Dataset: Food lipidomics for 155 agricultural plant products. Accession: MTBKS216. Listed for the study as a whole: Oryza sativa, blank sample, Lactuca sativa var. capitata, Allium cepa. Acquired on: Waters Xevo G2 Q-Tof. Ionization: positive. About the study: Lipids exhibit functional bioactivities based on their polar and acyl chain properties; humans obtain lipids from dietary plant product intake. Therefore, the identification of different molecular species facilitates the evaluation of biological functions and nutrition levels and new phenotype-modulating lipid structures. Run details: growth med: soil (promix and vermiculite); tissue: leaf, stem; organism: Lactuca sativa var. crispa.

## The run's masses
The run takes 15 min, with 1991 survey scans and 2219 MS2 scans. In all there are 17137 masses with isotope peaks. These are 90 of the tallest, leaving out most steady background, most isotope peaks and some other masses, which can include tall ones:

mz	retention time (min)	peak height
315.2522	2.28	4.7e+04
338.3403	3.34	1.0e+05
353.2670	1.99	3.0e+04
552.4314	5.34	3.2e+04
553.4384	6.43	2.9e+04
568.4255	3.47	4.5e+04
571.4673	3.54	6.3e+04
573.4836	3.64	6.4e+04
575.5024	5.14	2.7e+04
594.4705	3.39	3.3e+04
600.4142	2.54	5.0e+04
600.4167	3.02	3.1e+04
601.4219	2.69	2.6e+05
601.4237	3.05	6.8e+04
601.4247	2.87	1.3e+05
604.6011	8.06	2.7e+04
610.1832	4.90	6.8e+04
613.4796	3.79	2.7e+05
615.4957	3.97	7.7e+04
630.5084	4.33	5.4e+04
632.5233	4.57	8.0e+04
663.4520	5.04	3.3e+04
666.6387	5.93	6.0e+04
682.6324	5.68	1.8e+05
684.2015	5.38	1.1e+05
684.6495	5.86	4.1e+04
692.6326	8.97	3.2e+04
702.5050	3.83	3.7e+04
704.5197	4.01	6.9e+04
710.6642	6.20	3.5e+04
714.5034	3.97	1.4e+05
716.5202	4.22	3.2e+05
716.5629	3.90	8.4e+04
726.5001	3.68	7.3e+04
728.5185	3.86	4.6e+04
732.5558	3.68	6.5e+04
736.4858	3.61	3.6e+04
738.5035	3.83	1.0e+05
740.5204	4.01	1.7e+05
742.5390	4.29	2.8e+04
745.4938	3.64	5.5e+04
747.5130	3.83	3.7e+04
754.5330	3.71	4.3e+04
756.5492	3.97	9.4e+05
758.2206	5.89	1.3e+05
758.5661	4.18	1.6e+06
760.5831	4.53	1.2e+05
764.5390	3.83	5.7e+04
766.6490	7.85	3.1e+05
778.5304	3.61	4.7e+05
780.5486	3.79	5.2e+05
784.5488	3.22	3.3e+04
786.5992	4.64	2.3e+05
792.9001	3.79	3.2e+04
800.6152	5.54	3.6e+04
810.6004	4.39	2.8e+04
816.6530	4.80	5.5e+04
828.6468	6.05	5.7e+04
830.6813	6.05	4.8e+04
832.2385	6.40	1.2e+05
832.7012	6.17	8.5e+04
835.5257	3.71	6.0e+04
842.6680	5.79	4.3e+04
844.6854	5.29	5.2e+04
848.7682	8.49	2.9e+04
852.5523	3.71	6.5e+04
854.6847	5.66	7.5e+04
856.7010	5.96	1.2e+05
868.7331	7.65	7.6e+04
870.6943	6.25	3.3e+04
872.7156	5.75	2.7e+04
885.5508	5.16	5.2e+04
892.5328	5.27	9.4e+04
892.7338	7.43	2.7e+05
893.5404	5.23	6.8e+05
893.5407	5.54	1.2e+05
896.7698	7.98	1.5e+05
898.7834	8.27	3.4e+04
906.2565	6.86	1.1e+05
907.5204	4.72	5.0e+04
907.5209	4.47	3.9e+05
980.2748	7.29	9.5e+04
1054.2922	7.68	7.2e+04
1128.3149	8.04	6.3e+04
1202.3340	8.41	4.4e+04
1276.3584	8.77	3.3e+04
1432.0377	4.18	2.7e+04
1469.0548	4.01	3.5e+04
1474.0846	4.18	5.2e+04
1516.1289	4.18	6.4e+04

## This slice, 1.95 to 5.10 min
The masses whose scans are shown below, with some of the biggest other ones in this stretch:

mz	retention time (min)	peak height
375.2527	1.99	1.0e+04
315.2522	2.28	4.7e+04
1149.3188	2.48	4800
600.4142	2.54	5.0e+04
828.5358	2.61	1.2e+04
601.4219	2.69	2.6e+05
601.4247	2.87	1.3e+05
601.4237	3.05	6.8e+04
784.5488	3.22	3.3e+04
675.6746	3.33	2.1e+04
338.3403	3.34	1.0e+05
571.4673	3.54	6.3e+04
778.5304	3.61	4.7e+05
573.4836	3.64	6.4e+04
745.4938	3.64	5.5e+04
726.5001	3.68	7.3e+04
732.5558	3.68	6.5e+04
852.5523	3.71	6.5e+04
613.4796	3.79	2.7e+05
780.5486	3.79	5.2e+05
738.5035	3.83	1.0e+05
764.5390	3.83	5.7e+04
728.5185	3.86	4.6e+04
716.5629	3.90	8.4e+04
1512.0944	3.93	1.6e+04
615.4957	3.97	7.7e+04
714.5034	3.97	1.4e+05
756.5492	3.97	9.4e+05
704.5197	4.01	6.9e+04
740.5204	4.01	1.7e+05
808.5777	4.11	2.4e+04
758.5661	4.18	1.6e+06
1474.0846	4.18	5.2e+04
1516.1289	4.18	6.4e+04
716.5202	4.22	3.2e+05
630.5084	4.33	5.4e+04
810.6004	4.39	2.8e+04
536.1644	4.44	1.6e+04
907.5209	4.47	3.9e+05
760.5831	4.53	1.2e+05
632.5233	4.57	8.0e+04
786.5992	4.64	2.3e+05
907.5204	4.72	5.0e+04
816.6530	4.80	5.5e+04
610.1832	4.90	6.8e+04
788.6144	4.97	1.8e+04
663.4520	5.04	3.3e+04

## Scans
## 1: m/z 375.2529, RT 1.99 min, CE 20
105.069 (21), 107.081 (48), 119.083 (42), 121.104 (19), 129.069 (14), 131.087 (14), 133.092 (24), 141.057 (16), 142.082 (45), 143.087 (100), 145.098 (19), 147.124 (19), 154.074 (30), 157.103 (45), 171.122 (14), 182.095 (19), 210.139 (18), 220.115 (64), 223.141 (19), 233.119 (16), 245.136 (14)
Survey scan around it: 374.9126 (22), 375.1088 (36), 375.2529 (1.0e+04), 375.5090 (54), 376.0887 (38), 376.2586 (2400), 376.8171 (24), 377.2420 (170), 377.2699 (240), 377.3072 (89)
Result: Composition C21H36NaO4+; not identified further. This ion alone may not settle the call. Some main peaks are unassigned, so the spectrum may be mixed.

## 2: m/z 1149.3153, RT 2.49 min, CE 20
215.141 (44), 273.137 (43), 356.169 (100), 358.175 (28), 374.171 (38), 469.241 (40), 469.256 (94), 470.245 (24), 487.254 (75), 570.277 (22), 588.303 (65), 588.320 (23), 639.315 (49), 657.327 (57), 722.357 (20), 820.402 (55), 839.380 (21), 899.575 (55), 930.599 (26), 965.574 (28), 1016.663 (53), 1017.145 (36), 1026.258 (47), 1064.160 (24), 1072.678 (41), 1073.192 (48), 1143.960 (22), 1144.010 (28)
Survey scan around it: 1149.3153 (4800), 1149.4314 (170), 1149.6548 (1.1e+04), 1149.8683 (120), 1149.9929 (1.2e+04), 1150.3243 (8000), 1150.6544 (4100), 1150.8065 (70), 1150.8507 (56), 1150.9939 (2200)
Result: Reads as multiply charged ion. This ion alone may not settle the call. The spectrum may be mixed.

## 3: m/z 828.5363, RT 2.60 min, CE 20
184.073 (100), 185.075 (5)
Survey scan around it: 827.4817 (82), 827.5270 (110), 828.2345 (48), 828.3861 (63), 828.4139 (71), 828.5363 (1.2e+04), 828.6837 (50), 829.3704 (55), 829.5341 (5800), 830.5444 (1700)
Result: Tentative composition C44H79NO11P+.
Candidates for C44H78NO11P [M+H]+, with the chance of each:
- CCCCCC=CCC1C(=CC2OC2CCCC(=O)OC(COC(=O)CCCCCCCCCCCCCCC)COP(=O)([O-])OCC[N+](C)(C)C)C(=O)CC1O: 21%
- CCCCCCC=CCCCCCCCC(=O)OC(COC(=O)CCCC=CCC1C(=O)CC(O)C1C=CC(O)CCCCC)COP(=O)([O-])OCC[N+](C)(C)C: 4%
- CCCCCCC=CCCCCCCCC(=O)OCC(COP(=O)([O-])OCC[N+](C)(C)C)OC(=O)CCCC=CCC1C(O)CC(=O)C1C=CC(O)CCCCC: 3%
- something else: 72%

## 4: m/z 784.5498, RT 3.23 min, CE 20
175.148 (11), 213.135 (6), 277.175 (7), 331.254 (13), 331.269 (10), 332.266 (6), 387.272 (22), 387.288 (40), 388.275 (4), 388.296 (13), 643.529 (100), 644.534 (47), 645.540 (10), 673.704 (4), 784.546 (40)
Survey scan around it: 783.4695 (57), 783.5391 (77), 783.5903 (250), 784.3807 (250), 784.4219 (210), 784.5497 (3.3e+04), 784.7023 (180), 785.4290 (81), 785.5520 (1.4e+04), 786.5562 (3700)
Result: Likely formula C43H78NO9P ([M+H]+, ion C43H79NO9P+). Class: Glycerophospholipids.

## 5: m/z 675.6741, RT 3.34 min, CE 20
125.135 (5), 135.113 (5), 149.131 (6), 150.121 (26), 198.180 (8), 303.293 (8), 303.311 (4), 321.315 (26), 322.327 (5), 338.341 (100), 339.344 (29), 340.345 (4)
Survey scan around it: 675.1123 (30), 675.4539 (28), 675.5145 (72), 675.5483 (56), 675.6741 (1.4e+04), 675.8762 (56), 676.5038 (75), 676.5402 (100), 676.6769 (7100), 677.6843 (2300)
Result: Composition C44H87N2O2+; not identified further. A better scan would help confirm this.

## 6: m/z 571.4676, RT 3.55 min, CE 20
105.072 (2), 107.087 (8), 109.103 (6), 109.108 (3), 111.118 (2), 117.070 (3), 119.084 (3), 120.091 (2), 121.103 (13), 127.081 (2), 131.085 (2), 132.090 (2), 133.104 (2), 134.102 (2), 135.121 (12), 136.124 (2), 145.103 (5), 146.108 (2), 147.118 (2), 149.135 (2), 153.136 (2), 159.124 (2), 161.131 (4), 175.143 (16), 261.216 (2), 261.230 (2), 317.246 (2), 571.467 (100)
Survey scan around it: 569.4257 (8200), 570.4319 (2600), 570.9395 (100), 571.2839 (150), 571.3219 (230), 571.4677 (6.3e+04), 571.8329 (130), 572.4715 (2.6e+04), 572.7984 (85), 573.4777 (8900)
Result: Tentative composition C37H63O4+. A better scan would help confirm this.

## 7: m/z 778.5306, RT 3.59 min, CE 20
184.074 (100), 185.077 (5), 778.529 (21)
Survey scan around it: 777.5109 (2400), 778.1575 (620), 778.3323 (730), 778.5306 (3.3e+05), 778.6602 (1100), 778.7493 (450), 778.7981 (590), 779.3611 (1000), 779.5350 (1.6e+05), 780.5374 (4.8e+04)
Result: Tentative composition C44H77NO8P+.

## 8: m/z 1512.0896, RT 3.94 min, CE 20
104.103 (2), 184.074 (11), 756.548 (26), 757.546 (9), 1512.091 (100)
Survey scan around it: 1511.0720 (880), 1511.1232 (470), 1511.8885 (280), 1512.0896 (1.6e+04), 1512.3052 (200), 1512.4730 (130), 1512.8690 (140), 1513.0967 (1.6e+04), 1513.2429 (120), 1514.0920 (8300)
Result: Tentative composition C84H157N2O16P2+. This ion alone may not settle the call.

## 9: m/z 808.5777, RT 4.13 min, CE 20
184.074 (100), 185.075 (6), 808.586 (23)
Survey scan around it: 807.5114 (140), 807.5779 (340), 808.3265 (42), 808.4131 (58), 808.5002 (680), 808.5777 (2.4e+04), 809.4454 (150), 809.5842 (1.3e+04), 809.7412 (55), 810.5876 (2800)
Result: Likely formula C42H82NO11P ([M+H]+, ion C42H83NO11P+). Class: Glycerophospholipids.

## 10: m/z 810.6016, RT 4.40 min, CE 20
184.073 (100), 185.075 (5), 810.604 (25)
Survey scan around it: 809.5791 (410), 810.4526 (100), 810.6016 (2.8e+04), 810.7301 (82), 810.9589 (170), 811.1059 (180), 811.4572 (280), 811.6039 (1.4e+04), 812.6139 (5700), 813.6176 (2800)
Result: Likely formula C46H84NO8P ([M+H]+, ion C46H85NO8P+).

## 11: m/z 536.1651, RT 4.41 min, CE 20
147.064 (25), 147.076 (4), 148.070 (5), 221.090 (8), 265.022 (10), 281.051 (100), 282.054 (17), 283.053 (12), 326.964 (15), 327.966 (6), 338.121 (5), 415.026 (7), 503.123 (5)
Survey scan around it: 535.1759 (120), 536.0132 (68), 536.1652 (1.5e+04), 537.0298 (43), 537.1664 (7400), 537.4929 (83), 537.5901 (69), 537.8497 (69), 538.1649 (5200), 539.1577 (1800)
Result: Reads as siloxane background ion.

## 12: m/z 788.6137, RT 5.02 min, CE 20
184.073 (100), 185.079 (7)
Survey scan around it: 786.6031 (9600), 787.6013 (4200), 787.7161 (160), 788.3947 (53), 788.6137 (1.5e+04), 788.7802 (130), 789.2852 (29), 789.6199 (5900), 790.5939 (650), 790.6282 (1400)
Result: phosphatidylcholine; PC 36:1; C44H86NO8P; [M+H]+. Sum composition; the individual chains are not resolved.

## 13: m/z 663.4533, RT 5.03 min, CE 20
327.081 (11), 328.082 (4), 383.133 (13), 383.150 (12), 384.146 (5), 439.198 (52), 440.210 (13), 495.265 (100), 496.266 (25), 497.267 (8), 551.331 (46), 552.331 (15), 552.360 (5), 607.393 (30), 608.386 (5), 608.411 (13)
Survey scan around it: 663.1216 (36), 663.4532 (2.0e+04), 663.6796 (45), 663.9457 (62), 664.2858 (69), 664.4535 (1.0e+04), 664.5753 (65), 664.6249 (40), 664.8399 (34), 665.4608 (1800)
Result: Tris(2,4-di-tert-butylphenyl)phosphate, C42H63O4P, [M+H]+, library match (level 2). SMILES CC(C)(C)c1ccc(OP(=O)(Oc2ccc(C(C)(C)C)cc2C(C)(C)C)Oc2ccc(C(C)(C)C)cc2C(C)(C)C)c(C(C)(C)C)c1. Compound class: Organic acids and derivatives / Organic phosphoric acids and derivatives.

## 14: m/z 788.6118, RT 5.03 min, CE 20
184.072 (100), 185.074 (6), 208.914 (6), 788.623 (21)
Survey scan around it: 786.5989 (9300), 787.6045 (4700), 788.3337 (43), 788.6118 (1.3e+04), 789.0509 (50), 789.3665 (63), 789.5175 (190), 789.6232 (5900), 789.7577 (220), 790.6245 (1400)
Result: Level 3: PC 36:1 | C44H86NO8P | [M+H]+.

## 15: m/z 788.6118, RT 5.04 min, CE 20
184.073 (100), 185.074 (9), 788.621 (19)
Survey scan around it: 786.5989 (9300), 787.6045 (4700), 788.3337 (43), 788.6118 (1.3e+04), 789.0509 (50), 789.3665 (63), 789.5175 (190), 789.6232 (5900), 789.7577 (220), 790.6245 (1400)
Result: PC 36:1, C44H86NO8P, [M+H]+; phosphatidylcholine by its class-specific fragments.

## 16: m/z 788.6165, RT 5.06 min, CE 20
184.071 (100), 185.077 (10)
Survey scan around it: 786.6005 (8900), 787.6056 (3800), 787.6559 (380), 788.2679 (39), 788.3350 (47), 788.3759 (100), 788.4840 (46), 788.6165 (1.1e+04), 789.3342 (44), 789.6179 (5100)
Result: Lipid: PC 36:1 (C44H86NO8P, [M+H]+).

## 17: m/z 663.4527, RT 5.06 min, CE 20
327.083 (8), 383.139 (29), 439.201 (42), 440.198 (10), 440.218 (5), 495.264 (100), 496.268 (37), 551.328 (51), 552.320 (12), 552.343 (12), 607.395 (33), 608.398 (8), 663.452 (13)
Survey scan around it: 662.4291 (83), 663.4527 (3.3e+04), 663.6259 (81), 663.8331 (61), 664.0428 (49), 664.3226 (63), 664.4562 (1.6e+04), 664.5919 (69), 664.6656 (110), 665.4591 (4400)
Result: Formula C42H63O4P, ion [M+H]+. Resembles Tris(2,4-di-tert-butylphenyl)phosphate (CC(C)(C)c1ccc(OP(=O)(Oc2ccc(C(C)(C)C)cc2C(C)(C)C)Oc2ccc(C(C)(C)C)cc2C(C)(C)C)c(C(C)(C)C)c1) but not peak for peak; possibly an isomer.

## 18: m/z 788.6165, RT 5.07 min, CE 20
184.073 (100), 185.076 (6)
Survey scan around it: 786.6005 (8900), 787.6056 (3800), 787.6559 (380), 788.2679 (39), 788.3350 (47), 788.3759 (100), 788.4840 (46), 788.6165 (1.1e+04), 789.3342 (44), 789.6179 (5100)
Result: PC 36:1, C44H86NO8P, [M+H]+; phosphatidylcholine by its class-specific fragments.

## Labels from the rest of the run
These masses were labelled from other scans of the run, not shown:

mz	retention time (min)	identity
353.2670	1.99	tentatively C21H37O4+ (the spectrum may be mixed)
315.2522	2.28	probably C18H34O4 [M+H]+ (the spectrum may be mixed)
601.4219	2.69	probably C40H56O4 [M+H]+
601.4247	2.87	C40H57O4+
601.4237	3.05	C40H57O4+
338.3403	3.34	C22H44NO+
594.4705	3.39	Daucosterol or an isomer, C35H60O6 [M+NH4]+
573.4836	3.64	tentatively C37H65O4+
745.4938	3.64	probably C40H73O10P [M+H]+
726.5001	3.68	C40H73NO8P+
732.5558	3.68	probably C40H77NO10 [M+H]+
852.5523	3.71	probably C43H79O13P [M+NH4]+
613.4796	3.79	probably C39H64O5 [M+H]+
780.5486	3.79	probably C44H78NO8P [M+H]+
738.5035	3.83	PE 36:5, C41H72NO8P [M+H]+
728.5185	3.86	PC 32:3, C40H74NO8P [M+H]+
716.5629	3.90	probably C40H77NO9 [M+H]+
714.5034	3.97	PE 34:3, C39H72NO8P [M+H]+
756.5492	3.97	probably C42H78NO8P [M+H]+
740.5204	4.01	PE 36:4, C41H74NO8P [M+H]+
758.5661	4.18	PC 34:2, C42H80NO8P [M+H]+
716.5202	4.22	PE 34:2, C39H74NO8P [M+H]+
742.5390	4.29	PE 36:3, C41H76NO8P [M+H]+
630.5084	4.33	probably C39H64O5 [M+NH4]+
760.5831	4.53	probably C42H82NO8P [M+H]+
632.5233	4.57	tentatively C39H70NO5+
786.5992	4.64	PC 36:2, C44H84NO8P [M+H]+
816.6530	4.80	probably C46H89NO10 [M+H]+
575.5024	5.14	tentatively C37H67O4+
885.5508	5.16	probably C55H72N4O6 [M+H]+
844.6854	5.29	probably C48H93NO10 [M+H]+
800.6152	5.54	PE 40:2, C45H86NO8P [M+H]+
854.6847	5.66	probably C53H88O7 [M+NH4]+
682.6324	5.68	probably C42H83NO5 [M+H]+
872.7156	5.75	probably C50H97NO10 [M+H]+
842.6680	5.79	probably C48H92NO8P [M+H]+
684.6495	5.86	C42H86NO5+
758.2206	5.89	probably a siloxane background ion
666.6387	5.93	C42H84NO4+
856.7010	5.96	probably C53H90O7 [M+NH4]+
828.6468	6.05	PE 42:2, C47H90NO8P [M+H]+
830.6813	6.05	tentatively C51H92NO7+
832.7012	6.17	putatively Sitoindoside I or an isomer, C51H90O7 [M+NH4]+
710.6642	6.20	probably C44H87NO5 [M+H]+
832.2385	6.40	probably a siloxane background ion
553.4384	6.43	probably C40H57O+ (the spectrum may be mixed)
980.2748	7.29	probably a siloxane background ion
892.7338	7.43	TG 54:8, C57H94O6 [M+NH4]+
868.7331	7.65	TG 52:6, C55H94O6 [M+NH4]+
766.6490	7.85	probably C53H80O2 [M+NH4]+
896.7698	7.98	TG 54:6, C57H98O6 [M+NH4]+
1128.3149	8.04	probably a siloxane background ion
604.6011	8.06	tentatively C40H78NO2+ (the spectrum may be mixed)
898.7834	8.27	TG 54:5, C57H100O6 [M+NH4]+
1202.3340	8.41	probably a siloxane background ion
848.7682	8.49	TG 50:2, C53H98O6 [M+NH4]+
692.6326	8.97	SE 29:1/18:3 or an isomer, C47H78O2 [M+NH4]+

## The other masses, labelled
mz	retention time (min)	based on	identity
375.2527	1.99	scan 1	probably C21H36NaO4+ (the spectrum may be mixed)
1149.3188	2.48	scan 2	probably a multiply charged ion
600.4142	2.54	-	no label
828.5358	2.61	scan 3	tentatively C44H79NO11P+
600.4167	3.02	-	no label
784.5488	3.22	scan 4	probably C43H78NO9P [M+H]+
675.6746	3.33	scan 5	probably C44H87N2O2+
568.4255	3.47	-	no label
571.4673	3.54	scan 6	tentatively C37H63O4+
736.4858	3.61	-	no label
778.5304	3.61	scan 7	tentatively C44H77NO8P+
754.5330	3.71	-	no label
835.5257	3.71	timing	probably [M+H]+ of the molecule that gives 852.5523 (C43H79O13P)
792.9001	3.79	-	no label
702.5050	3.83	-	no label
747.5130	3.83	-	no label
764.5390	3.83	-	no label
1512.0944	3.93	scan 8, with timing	probably [2M+H]+ of the molecule that gives 756.5492 (C42H78NO8P)
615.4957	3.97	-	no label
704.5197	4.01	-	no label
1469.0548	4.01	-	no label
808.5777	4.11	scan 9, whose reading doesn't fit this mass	no label
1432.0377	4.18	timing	probably [2M+H]+ of the molecule that gives 716.5202 (PE 34:2)
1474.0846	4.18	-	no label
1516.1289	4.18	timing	probably [2M+H]+ of the molecule that gives 758.5661 (PC 34:2)
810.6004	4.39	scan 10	probably C46H84NO8P [M+H]+
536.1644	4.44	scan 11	probably a siloxane background ion
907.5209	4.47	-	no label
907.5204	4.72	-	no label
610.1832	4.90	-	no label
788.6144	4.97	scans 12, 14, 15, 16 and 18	PC 36:1, C44H86NO8P [M+H]+
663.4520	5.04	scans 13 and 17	putatively Tris(2,4-di-tert-butylphenyl)phosphate, C42H63O4P [M+H]+, usually a lab contaminant
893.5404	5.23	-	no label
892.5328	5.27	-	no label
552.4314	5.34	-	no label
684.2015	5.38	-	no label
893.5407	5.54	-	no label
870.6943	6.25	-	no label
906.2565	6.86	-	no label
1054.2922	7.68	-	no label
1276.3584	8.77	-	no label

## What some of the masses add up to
- At 3.71 min, 2 masses probably come from one molecule, C43H79O13P: 852.5523 [M+NH4]+ and 835.5257 [M+H]+.
- At 3.97 min, 2 masses probably come from one molecule, C42H78NO8P: 756.5492 [M+H]+ and 1512.0944 [2M+H]+.
- At 4.18 min, 2 masses probably come from one molecule, PC 34:2 (C42H80NO8P): 758.5661 [M+H]+ and 1516.1289 [2M+H]+.
- At 4.22 min, 2 masses probably come from one molecule, PE 34:2 (C39H74NO8P): 716.5202 [M+H]+ and 1432.0377 [2M+H]+.